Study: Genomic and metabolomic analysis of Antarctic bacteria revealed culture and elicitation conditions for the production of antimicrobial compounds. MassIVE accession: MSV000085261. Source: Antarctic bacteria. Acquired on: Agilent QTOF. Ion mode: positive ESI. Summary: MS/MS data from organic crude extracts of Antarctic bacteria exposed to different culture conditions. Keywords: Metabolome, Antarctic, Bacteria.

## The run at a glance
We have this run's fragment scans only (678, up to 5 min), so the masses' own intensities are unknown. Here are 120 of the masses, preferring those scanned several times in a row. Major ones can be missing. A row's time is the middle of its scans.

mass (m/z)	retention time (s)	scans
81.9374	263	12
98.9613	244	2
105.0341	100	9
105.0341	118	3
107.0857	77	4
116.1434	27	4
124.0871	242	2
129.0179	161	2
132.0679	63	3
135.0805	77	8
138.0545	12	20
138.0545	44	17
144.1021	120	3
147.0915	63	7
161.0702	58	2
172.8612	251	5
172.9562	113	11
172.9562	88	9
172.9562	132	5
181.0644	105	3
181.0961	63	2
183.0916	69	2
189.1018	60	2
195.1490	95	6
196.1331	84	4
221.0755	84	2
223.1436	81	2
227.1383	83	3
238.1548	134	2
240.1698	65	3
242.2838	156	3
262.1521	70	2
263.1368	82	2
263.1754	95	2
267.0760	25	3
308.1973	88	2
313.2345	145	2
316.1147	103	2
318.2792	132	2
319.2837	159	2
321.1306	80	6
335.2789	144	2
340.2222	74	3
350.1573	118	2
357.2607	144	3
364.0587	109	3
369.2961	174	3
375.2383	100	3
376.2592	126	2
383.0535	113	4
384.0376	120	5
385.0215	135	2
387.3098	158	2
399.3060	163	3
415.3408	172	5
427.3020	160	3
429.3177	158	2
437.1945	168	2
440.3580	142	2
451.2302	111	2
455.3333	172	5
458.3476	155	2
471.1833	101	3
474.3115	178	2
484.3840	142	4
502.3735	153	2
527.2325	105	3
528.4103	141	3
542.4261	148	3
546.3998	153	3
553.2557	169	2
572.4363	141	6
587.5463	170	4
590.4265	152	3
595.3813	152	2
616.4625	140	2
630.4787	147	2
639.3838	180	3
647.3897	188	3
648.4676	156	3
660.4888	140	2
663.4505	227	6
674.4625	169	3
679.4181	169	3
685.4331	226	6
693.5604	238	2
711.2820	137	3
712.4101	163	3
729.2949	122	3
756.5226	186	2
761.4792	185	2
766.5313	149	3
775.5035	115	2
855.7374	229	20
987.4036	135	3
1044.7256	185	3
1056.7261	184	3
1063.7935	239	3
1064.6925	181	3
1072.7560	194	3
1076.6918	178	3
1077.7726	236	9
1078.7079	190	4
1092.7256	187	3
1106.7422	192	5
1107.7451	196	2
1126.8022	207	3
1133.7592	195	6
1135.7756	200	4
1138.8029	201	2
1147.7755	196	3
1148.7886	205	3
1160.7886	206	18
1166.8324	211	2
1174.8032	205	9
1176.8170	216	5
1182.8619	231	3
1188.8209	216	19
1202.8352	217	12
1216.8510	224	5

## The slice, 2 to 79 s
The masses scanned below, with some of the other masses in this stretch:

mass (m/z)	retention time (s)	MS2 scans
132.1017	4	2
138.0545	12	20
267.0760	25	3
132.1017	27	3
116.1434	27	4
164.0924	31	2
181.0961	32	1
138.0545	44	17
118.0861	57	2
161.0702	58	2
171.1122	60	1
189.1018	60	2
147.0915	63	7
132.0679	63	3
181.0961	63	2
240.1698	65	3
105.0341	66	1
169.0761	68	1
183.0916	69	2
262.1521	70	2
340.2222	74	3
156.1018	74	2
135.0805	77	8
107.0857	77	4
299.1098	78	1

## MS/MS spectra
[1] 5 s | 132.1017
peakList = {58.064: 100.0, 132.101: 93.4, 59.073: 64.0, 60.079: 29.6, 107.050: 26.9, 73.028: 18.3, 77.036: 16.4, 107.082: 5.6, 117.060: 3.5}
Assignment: Likely formula C6H13NO2 ([M+H]+, ion C6H14NO2+).
Peak assignments:
  132.101 = precursor
  73.028 = C3H5O2+
  58.064 = C3H8N+
Candidates for C6H13NO2 [M+H]+, with the chance of each:
  Beta-alanine betaine, C[N+](C)(C)CCC(=O)[O-]: 0.56
  none of these: 0.44

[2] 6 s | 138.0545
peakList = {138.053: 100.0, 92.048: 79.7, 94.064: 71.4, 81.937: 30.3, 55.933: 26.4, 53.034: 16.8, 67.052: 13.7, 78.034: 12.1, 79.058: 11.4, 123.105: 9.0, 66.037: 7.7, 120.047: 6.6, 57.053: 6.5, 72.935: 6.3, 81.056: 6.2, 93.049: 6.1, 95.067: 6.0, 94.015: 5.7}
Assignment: Composition C7H8NO2+; not identified further. Class: Pyridines and derivatives.
Peak assignments:
  138.053 = precursor
  94.064 = C6H8N+
  92.048 = C6H6N+
  78.034 = C5H4N+

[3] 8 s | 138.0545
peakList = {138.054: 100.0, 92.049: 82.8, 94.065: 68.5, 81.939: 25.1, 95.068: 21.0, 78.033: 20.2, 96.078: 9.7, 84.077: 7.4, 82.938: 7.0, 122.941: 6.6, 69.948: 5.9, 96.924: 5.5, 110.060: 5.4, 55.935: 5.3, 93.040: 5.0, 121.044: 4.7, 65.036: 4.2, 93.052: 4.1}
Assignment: Composition C7H8NO2+; not identified further. Class: Pyridines and derivatives.
Peak assignments:
  138.054 = precursor
  110.060 = C6H8NO+
  94.065 = C6H8N+
  92.049 = C6H6N+
  78.033 = C5H4N+

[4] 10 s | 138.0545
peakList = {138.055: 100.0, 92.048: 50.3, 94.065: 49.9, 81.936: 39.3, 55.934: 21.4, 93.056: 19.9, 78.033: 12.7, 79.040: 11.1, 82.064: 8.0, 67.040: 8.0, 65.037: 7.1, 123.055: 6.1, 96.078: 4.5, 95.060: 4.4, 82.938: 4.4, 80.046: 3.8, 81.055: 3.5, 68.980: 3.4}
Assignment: Composition C7H8NO2+; not identified further. Class: Pyridines and derivatives.
Peak assignments:
  138.055 = precursor
  94.065 = C6H8N+
  92.048 = C6H6N+
  82.064 = C5H8N+
  78.033 = C5H4N+
  65.037 = C5H5+

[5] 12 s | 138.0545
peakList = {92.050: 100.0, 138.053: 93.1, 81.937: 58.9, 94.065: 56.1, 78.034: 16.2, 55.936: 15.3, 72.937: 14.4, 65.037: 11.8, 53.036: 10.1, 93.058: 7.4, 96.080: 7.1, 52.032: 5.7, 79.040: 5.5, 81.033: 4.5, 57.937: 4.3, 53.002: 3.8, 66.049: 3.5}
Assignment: Composition C7H8NO2+; not identified further. Class: Pyridines and derivatives.
Peak assignments:
  138.053 = precursor
  94.065 = C6H8N+
  92.050 = C6H6N+
  81.033 = C5H5O+
  78.034 = C5H4N+
  65.037 = C5H5+

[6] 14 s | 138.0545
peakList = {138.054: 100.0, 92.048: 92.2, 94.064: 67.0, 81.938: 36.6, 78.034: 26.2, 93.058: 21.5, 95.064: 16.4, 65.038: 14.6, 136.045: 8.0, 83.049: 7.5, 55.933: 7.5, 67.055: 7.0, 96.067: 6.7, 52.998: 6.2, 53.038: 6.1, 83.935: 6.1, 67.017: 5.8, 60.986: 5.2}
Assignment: Composition C7H8NO2+; not identified further. Class: Pyridines and derivatives.
Peak assignments:
  138.054 = precursor
  94.064 = C6H8N+
  92.048 = C6H6N+
  83.049 = C5H7O+
  78.034 = C5H4N+
  67.055 = C5H7+
  67.017 = C4H3O+
  65.038 = C5H5+
  53.038 = C4H5+

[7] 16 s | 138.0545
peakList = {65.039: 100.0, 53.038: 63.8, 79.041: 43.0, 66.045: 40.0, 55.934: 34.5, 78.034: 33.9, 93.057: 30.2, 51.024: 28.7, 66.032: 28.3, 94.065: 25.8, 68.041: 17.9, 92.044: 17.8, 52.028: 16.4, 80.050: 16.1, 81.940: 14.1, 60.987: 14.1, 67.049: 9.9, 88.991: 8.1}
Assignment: Composition C7H8NO2+; not identified further. Class: Pyridines and derivatives.
Peak assignments:
  94.065 = C6H8N+
  80.050 = C5H6N+
  78.034 = C5H4N+
  66.032 = C4H4N+
  65.039 = C5H5+
  53.038 = C4H5+
  51.024 = C4H3+

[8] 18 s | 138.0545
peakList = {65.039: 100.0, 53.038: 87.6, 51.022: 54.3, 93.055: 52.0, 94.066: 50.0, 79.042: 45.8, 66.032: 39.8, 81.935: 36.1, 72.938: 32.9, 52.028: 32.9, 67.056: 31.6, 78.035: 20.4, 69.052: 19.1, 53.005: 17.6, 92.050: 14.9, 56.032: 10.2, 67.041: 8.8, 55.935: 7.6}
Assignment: [M+H]+ of C7H7NO2. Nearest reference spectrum Trigonelline, C[n+]1cccc(C(=O)[O-])c1; the fit is partial, so an isomer is as likely. Compound class: Pyridines and derivatives.
Peak assignments:
  94.066 = C6H8N+
  92.050 = C6H6N+
  78.035 = C5H4N+
  67.056 = C5H7+
  66.032 = C4H4N+
  65.039 = C5H5+
  53.038 = C4H5+
  51.022 = C4H3+

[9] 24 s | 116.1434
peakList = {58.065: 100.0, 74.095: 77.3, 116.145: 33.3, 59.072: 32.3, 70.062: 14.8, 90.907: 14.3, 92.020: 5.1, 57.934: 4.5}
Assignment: Composition C7H18N+; not identified further. Class: Organonitrogen compounds.
Peak assignments:
  116.145 = precursor
  74.095 = C4H12N+
  58.065 = C3H8N+

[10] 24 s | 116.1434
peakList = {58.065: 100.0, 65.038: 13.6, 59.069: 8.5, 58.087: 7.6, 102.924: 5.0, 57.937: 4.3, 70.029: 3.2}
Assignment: Composition C7H18N+; not identified further. Class: Organonitrogen compounds.
Peak assignments:
  58.065 = C3H8N+
Candidates for C7H18N [M]+, with the chance of each:
  butyl(trimethyl)azanium, CCCC[N+](C)(C)C: 0.13
  none of these: 0.87

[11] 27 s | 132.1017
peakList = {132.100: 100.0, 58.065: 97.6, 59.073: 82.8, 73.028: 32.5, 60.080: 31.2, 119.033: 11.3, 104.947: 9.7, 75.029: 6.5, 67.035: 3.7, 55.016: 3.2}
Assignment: Composition C6H14NO2+; not identified further. Class: Organonitrogen compounds.
Peak assignments:
  132.100 = precursor
  73.028 = C3H5O2+
  60.080 = C3H10N+
  58.065 = C3H8N+
Candidates for C6H13NO2 [M+H]+, with the chance of each:
  Beta-alanine betaine, C[N+](C)(C)CCC(=O)[O-]: 0.44
  none of these: 0.56

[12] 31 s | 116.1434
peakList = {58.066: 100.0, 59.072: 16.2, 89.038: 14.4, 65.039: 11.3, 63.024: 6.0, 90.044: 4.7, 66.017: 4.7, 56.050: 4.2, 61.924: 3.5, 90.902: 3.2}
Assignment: Composition C7H18N+; not identified further. Class: Organonitrogen compounds.
Peak assignments:
  58.066 = C3H8N+
Candidates for C7H18N [M]+, with the chance of each:
  butyl(trimethyl)azanium, CCCC[N+](C)(C)C: 0.13
  none of these: 0.87

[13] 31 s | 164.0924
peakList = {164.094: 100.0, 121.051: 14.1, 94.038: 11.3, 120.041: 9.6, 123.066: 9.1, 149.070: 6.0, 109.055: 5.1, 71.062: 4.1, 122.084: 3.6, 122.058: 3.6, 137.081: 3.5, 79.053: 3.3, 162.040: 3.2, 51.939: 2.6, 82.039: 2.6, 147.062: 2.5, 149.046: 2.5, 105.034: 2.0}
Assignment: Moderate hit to 6-dimethylaminopurine, CN(C)c1ncnc2[nH]cnc12; C7H9N5 as [M+H]+. The formula is firmer than the structure. (Organoheterocyclic compounds > Imidazopyrimidines).
Peak assignments:
  164.094 = precursor
  123.066 = C5H7N4+
  121.051 = C5H5N4+
  94.038 = C4H4N3+
  71.062 = C3H7N2+

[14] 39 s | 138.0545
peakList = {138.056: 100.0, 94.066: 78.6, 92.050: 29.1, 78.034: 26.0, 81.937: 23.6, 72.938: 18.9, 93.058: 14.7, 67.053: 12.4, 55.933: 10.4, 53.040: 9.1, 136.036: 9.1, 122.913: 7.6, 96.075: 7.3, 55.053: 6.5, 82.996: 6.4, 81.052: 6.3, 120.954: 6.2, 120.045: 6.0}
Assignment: Composition C7H8NO2+; not identified further. Class: Pyridines and derivatives.
Peak assignments:
  138.056 = precursor
  120.045 = C7H6NO+
  94.066 = C6H8N+
  92.050 = C6H6N+
  78.034 = C5H4N+
  67.053 = C5H7+
  55.053 = C4H7+
  53.040 = C4H5+

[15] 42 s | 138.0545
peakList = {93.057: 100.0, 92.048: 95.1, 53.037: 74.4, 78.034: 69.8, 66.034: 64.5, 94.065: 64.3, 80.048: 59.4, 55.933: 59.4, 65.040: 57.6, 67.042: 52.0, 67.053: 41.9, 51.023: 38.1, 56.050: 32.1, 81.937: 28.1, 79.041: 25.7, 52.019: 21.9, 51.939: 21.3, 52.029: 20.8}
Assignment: Composition C7H8NO2+; not identified further. Class: Pyridines and derivatives.
Peak assignments:
  94.065 = C6H8N+
  92.048 = C6H6N+
  80.048 = C5H6N+
  78.034 = C5H4N+
  67.053 = C5H7+
  66.034 = C4H4N+
  65.040 = C5H5+
  56.050 = C3H6N+
  53.037 = C4H5+
  52.019 = C3H2N+
  51.023 = C4H3+

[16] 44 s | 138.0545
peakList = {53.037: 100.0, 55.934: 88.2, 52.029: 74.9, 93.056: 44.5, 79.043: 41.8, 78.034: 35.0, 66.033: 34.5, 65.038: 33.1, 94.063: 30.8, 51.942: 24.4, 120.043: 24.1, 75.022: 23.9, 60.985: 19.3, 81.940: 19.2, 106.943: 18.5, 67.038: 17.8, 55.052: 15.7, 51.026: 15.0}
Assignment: Composition C7H8NO2+; not identified further. Class: Pyridines and derivatives.
Peak assignments:
  120.043 = C7H6NO+
  94.063 = C6H8N+
  78.034 = C5H4N+
  66.033 = C4H4N+
  65.038 = C5H5+
  53.037 = C4H5+

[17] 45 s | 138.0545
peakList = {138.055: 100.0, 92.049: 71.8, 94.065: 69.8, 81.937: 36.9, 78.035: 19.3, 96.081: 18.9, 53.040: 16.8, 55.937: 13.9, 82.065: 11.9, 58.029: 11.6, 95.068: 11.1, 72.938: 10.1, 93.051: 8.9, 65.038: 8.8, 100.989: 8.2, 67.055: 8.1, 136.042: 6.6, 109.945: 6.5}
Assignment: Composition C7H8NO2+; not identified further. Class: Pyridines and derivatives.
Peak assignments:
  138.055 = precursor
  94.065 = C6H8N+
  92.049 = C6H6N+
  82.065 = C5H8N+
  78.035 = C5H4N+
  67.055 = C5H7+
  65.038 = C5H5+
  58.029 = C2H4NO+
  53.040 = C4H5+

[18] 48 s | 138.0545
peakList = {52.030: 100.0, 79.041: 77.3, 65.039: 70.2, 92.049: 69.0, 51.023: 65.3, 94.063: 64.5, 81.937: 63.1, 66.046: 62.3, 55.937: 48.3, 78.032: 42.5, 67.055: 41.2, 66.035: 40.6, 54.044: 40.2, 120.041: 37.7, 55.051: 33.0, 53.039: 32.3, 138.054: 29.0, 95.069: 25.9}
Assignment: Composition C7H8NO2+; not identified further. Class: Pyridines and derivatives.
Peak assignments:
  138.054 = precursor
  92.049 = C6H6N+
  78.032 = C5H4N+
  67.055 = C5H7+
  66.035 = C4H4N+
  65.039 = C5H5+
  53.039 = C4H5+
  51.023 = C4H3+

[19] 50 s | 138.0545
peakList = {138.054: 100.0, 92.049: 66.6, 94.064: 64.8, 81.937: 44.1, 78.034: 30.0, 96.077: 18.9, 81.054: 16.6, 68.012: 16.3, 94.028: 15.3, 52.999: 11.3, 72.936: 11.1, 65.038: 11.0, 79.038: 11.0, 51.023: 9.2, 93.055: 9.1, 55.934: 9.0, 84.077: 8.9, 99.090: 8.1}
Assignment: Composition C7H8NO2+; not identified further. Class: Pyridines and derivatives.
Peak assignments:
  138.054 = precursor
  94.064 = C6H8N+
  94.028 = C5H4NO+
  92.049 = C6H6N+
  78.034 = C5H4N+
  68.012 = C3H2NO+
  65.038 = C5H5+
  51.023 = C4H3+

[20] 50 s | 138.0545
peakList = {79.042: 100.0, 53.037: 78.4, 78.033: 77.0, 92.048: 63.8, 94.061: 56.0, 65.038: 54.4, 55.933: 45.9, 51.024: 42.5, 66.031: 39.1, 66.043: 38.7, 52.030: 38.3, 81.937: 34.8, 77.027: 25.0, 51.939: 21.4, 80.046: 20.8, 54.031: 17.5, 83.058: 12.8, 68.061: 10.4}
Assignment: Composition C7H8NO2+; not identified further. Class: Pyridines and derivatives.
Peak assignments:
  92.048 = C6H6N+
  78.033 = C5H4N+
  65.038 = C5H5+
  53.037 = C4H5+
  51.024 = C4H3+

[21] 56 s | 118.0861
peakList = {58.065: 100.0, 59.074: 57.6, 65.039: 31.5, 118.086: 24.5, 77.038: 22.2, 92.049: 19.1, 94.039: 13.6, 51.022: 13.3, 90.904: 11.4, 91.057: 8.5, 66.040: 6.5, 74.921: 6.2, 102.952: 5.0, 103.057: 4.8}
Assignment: Composition C5H12NO2+; not identified further.
Peak assignments:
  118.086 = precursor
  65.039 = C5H5+
  58.065 = C3H8N+
  51.022 = C4H3+

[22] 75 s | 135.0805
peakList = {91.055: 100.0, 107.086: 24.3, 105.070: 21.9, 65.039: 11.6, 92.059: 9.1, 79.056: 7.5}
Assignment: Likely formula C9H10O ([M+H]+, ion C9H11O+). Class: Benzene and substituted derivatives.
Peak assignments:
  107.086 = C8H11+
  105.070 = C8H9+
  91.055 = C7H7+
  65.039 = C5H5+
Candidates for C9H10O [M+H]+, with the chance of each:
  3,4-Dimethylbenzaldehyde, Cc1ccc(C=O)cc1C: 0.10
  2,4-Dimethylbenzaldehyde, Cc1ccc(C=O)c(C)c1: 0.10
  none of these: 0.80

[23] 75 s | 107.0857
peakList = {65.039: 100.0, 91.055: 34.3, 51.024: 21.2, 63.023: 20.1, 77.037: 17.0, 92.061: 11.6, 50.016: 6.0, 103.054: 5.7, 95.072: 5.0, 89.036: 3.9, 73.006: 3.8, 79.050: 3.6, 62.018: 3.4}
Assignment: Composition C8H11+; not identified further.
Peak assignments:
  91.055 = C7H7+
  77.037 = C6H5+
  65.039 = C5H5+
  63.023 = C5H3+
  51.024 = C4H3+

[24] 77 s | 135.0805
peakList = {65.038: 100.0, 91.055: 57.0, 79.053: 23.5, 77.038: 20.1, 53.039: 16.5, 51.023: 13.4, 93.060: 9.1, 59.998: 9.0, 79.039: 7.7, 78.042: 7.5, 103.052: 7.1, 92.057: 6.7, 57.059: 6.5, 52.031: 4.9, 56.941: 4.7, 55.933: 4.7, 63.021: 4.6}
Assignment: Ion formula probably C9H11O+.
Peak assignments:
  91.055 = C7H7+
  79.053 = C6H7+
  77.038 = C6H5+
  65.038 = C5H5+
  53.039 = C4H5+
  51.023 = C4H3+

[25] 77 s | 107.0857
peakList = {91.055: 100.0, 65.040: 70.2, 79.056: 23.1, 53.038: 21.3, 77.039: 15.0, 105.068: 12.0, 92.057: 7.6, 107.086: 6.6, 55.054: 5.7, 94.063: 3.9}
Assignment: Composition C8H11+; not identified further.
Peak assignments:
  107.086 = precursor
  91.055 = C7H7+
  79.056 = C6H7+
  77.039 = C6H5+
  65.040 = C5H5+
  55.054 = C4H7+
  53.038 = C4H5+

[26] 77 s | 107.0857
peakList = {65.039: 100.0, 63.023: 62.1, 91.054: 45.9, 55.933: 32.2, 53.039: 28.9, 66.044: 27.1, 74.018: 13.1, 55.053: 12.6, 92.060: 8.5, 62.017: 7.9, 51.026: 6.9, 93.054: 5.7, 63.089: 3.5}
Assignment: Composition C8H11+; not identified further.
Peak assignments:
  91.054 = C7H7+
  65.039 = C5H5+
  63.023 = C5H3+
  55.053 = C4H7+
  53.039 = C4H5+

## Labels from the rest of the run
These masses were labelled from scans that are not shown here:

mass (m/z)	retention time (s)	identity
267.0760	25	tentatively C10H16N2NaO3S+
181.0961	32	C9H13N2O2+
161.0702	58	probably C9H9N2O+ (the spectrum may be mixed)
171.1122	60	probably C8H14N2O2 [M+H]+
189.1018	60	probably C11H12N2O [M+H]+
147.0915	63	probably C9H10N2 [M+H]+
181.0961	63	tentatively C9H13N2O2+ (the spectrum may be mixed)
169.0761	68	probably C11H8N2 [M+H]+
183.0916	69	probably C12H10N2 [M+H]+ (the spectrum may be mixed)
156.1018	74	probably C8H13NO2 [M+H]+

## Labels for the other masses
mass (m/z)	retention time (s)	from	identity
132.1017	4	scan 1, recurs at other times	probably C6H13NO2 [M+H]+ (perhaps background, or a peak's tail)
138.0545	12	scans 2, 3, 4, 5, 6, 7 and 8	tentatively Trigonelline or an isomer, C7H7NO2 [M+H]+
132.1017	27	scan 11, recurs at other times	C6H14NO2+ (perhaps background, or a peak's tail)
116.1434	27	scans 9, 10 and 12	C7H18N+
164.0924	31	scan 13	tentatively 6-dimethylaminopurine or an isomer, C7H9N5 [M+H]+
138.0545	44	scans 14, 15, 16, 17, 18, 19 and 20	C7H8NO2+
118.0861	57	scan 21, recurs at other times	C5H12NO2+ (perhaps background, or a peak's tail)
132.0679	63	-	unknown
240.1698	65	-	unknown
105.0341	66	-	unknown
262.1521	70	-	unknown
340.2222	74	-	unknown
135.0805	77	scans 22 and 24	probably C9H10O [M+H]+
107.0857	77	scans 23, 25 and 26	C8H11+
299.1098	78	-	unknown